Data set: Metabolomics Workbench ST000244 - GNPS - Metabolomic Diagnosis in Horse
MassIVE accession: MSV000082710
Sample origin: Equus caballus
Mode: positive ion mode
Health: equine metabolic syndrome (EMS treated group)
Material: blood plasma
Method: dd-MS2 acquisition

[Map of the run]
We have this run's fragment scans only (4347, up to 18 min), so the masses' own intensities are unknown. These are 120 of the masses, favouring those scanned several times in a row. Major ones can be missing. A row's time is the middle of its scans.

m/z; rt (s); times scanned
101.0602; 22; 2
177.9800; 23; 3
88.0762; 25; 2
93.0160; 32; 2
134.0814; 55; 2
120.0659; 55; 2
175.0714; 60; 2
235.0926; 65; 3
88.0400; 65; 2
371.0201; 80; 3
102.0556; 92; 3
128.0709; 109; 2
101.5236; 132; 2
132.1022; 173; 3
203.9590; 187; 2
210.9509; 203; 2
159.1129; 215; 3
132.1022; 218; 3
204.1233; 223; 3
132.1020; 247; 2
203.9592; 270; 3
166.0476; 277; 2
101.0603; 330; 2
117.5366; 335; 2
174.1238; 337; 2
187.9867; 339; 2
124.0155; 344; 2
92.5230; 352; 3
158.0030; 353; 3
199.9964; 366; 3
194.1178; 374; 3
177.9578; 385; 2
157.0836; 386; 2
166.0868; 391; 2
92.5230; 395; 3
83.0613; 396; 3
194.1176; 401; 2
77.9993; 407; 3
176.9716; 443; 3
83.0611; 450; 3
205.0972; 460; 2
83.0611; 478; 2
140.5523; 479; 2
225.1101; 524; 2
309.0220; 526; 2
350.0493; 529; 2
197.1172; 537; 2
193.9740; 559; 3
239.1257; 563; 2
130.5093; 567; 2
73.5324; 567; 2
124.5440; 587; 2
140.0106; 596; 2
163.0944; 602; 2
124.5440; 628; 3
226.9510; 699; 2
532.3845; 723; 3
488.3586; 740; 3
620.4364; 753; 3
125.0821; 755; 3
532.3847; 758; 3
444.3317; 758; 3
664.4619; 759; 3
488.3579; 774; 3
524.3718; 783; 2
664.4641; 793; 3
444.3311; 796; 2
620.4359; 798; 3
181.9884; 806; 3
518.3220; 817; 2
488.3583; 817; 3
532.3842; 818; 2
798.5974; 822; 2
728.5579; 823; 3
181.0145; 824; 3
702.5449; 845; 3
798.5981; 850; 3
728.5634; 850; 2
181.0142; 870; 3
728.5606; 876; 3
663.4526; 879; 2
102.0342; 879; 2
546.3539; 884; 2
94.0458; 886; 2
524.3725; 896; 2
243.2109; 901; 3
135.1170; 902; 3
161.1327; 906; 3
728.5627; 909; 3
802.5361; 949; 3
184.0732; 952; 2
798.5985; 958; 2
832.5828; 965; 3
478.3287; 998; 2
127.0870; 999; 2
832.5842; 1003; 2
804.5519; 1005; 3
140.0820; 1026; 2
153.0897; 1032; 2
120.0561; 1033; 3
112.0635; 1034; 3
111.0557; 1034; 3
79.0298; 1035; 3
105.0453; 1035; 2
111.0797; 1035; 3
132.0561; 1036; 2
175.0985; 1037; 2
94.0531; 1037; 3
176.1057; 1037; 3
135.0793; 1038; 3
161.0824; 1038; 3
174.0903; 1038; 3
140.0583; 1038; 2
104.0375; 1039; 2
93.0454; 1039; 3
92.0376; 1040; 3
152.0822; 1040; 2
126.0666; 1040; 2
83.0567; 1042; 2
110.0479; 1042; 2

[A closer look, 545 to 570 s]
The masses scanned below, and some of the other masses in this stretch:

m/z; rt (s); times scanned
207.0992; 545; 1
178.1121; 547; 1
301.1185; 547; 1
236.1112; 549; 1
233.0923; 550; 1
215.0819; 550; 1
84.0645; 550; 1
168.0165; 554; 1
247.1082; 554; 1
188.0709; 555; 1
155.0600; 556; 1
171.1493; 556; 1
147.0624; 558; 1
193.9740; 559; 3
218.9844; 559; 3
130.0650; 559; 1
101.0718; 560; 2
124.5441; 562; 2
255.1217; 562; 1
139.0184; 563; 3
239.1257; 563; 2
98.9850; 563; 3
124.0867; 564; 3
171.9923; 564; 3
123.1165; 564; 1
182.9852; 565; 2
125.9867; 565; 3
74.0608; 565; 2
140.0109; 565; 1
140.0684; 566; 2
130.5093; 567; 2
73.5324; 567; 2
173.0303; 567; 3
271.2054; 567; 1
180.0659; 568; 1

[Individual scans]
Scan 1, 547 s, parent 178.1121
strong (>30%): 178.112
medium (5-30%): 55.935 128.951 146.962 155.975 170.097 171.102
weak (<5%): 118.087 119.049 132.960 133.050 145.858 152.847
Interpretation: No confident formula. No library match.

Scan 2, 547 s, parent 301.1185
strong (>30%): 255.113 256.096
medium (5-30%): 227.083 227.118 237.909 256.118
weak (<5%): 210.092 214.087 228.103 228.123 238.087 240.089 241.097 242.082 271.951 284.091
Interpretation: Ion formula probably C16H17N2O4+. This spectrum alone may not be enough to confirm it. Estimated probability 0.69.
Annotated peaks:
227.083 C13H11N2O2+ (loss of C3H6O2)
227.118 C14H15N2O+ (loss of C2H2O3)
255.113 C15H15N2O2+ (loss of CH2O2)

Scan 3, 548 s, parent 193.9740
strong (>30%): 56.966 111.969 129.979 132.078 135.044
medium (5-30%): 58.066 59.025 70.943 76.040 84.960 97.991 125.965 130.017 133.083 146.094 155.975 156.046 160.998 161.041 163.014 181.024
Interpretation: No confident formula. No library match.

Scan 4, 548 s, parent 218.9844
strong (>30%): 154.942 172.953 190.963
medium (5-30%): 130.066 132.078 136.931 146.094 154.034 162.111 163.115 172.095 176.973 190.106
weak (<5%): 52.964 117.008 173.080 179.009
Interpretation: Likely inorganic or metal-containing ion. Estimated probability 0.80.

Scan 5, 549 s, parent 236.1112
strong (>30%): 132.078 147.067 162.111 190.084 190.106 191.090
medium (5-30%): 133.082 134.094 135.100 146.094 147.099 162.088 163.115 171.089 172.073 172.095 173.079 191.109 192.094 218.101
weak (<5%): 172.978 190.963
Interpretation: Precursor loses CH3NO to 191.090, CH2O2 to 190.106, CH2O2 + H2O to 172.095, C2H2O3 to 162.111. No confident formula. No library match.

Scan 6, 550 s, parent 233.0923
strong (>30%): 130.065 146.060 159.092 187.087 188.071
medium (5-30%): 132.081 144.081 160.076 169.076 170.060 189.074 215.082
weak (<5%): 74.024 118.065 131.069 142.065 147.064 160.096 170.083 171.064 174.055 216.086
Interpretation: [M+H]+ of C12H12N2O3; best candidate, uncertain: O=CNC(Cc1c[nH]c2ccccc12)C(=O)O. Estimated probability 0.54.
Annotated peaks:
118.065 C8H8N+
130.065 C9H8N+
132.081 C9H10N+
144.081 C10H10N+ (loss of C2H3NO3)
146.060 C9H8NO+ (loss of C3H5NO2)
159.092 C10H11N2+ (loss of C2H2O3)
160.076 C10H10NO+ (loss of C2H3NO2)
169.076 C11H9N2+ (loss of CH2O2 + H2O)
170.060 C11H8NO+ (loss of CH5NO2)
187.087 C11H11N2O+ (loss of CH2O2)
188.071 C11H10NO2+ (loss of CH3NO)
215.082 C12H11N2O2+ (loss of H2O)
Candidates for C12H12N2O3 [M+H]+, with the chance of each:
54% O=CNC(Cc1c[nH]c2ccccc12)C(=O)O
46% other

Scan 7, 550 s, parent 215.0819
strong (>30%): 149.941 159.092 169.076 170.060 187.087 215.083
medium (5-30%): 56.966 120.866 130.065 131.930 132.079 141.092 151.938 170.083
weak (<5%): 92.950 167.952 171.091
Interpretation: Comes out with scan 6, and together they fit one molecule, C12H12N2O3, as [M+H]+ there and [M+H-H2O]+ here. The ion is then C12H11N2O2+.
Annotated peaks:
130.065 C9H8N+ (loss of C3H3NO2)
159.092 C10H11N2+ (loss of C2O2)
169.076 C11H9N2+ (loss of CH2O2)
170.060 C11H8NO+ (loss of CH3NO)
171.091 C11H11N2+ (loss of CO2)
187.087 C11H11N2O+ (loss of CO)
215.083 precursor
Candidates, with the chance of each:
12% O=CNC(Cc1c[nH]c2ccccc12)C(=O)O as [M+H-H2O]+
4% 1-oxo-4,9-dihydro-3H-pyrido[3,4-b]indole-2-carbaldehyde, O=CN1CCc2c([nH]c3ccccc23)C1=O as [M+H]+
4% N-(8-formamidonaphthalen-1-yl)formamide, O=CNc1cccc2cccc(NC=O)c12 as [M+H]+
4% O=CNC=Cc1cccc2[nH]cc(C=O)c12 as [M+H]+ (in silico)
76% other

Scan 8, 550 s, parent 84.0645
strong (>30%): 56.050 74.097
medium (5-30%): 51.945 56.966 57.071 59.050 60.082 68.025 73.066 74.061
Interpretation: No confident formula. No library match.

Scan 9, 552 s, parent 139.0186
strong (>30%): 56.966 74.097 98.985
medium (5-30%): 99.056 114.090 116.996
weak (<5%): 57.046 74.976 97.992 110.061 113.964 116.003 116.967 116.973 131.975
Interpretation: Likely inorganic or metal-containing ion. Estimated probability 0.80.

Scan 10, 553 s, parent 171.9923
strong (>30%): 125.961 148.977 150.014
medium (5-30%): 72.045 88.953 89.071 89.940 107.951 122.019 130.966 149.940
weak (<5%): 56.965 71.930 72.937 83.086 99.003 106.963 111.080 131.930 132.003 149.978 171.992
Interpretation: Likely inorganic or metal-containing ion. Estimated probability 0.80.

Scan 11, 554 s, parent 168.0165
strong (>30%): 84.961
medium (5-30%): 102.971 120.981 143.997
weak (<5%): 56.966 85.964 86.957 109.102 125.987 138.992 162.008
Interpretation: Likely inorganic or metal-containing ion. Estimated probability 0.80.

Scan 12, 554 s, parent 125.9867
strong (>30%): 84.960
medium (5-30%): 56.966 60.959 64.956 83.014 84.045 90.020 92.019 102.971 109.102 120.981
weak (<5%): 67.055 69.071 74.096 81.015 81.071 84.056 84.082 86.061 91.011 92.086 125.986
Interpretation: Likely inorganic or metal-containing ion. Estimated probability 0.80.

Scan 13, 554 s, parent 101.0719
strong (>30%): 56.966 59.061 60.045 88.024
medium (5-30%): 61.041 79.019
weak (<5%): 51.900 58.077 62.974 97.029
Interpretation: Precursor loses C2H2O to 59.061. By mass alone: 60.045 C2H6NO+, 59.061 C2H7N2+. No confident formula. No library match.

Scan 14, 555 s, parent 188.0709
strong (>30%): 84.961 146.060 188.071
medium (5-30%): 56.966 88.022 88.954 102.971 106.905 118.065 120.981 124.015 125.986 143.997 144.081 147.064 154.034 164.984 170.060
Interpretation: The ion is C11H10NO2+.

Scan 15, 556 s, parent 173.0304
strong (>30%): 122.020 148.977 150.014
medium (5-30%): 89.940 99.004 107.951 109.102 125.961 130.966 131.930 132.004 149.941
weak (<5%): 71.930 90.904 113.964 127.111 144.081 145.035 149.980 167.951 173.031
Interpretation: Likely inorganic or metal-containing ion. Estimated probability 0.80.

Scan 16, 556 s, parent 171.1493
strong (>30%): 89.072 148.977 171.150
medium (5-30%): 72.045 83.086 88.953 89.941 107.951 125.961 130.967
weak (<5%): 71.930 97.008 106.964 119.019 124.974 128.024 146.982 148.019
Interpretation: Ion formula probably C9H19N2O+. Much of the strong signal is not assigned to this ion.

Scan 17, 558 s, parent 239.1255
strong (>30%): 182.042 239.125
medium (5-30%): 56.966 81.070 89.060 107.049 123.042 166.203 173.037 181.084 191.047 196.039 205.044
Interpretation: Ion formula probably C11H20NaO4+. This scan alone may not settle the call.

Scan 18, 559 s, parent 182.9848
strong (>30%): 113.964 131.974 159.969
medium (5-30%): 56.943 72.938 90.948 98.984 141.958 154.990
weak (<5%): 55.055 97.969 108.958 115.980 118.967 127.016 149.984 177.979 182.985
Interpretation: Likely inorganic or metal-containing ion. This scan alone may not settle the call. Estimated probability 0.70.

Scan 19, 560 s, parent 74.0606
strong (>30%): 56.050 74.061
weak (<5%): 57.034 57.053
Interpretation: Likely formula C3H7NO ([M+H]+, ion C3H8NO+). Estimated probability 0.95.
Annotated peaks:
56.050 C3H6N+ (loss of H2O)
57.034 C3H5O+ (loss of NH3)
74.061 precursor
Candidates for C3H7NO [M+H]+, with the chance of each:
24% Aminoacetone, CC(=O)CN
6% Acetone oxime, CC(C)=NO
3% N-Methylacetamide, CNC(C)=O
3% 3-Aminopropanal, NCCC=O
64% other

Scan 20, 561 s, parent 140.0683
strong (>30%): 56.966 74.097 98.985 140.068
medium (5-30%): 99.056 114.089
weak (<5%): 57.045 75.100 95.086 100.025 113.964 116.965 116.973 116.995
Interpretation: By mass alone: 99.056 C4H7N2O+. No confident formula. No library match.

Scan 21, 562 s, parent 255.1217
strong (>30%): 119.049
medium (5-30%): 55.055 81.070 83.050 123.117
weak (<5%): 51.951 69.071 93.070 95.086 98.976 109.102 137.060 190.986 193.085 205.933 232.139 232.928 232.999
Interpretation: By mass alone: 123.117 C9H15+, 81.070 C6H9+, 55.055 C4H7+. Formula candidates: C13H19O5+ 0.47. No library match.

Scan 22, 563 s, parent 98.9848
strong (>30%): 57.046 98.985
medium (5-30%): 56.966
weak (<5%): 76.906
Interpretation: Ion formula probably C2H4KO2+. This scan alone may not settle the call.

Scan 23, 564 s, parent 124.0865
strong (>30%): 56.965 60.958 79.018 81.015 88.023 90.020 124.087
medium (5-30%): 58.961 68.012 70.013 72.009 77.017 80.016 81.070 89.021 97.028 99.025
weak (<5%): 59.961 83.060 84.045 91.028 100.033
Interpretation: Ion formula probably C6H10N3+. Much of the strong signal is not assigned to this ion.

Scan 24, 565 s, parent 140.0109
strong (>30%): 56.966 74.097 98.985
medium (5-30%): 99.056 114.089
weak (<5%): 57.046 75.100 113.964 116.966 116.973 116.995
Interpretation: Ion formula probably C4H7KNO2+. Another ion of the same compound would help confirm this.

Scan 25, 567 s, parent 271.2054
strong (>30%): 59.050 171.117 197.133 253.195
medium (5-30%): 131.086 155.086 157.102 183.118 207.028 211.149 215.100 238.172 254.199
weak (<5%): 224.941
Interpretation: The ion is C19H27O+. Estimated probability 1.00.
Annotated peaks:
59.050 C3H7O+
131.086 C10H11+
155.086 C12H11+
157.102 C12H13+
171.117 C13H15+
183.118 C14H15+ (loss of C5H12O)
197.133 C15H17+ (loss of C4H10O)
211.149 C16H19+ (loss of C3H8O)
253.195 C19H25+ (loss of H2O)

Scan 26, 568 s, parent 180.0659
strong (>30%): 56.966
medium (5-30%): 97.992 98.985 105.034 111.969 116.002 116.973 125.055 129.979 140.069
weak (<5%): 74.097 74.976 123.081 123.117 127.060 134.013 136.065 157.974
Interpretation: Ion formula probably C9H10NO3+. Much of the strong signal is not assigned to this ion.

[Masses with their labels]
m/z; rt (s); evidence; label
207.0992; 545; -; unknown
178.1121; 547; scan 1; unknown
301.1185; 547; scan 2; tentatively C16H17N2O4+
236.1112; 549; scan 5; unknown
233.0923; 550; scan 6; tentatively O=CNC(Cc1c[nH]c2ccccc12)C(=O)O, C12H12N2O3 [M+H]+
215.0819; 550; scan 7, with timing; probably [M+H-H2O]+ of the molecule that gives 233.0923 (tentatively O=CNC(Cc1c[nH]c2ccccc12)C(=O)O)
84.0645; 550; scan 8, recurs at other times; unknown (perhaps background, or a peak's tail)
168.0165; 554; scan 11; probably an inorganic or metal-containing ion
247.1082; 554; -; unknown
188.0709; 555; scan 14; probably C11H10NO2+
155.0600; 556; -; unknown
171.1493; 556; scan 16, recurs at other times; tentatively C9H19N2O+ (the spectrum may be mixed) (perhaps background, or a peak's tail)
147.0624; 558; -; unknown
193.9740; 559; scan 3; unknown
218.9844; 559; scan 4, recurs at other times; probably an inorganic or metal-containing ion (perhaps background, or a peak's tail)
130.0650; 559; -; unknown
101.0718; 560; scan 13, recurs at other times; unknown (perhaps background, or a peak's tail)
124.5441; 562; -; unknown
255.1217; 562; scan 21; unknown
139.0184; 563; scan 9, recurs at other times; probably an inorganic or metal-containing ion (perhaps background, or a peak's tail)
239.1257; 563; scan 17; tentatively C11H20NaO4+
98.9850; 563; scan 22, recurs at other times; tentatively C2H4KO2+ (perhaps background, or a peak's tail)
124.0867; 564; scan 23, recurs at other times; tentatively C6H10N3+ (the spectrum may be mixed) (perhaps background, or a peak's tail)
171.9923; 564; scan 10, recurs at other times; probably an inorganic or metal-containing ion (perhaps background, or a peak's tail)
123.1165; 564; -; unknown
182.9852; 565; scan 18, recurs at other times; probably an inorganic or metal-containing ion (perhaps background, or a peak's tail)
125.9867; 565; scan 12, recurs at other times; probably an inorganic or metal-containing ion (perhaps background, or a peak's tail)
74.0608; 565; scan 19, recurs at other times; probably C3H7NO [M+H]+ (perhaps background, or a peak's tail)
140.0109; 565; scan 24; tentatively C4H7KNO2+
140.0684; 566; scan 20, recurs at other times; unknown (perhaps background, or a peak's tail)
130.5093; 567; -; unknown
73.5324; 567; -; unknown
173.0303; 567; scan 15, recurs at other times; probably an inorganic or metal-containing ion (perhaps background, or a peak's tail)
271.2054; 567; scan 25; C19H27O+
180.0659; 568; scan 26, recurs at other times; tentatively C9H10NO3+ (the spectrum may be mixed) (perhaps background, or a peak's tail)

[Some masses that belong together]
- At 550 s, 2 masses probably come from one molecule, tentatively O=CNC(Cc1c[nH]c2ccccc12)C(=O)O (C12H12N2O3): 233.0923 [M+H]+ and 215.0819 [M+H-H2O]+.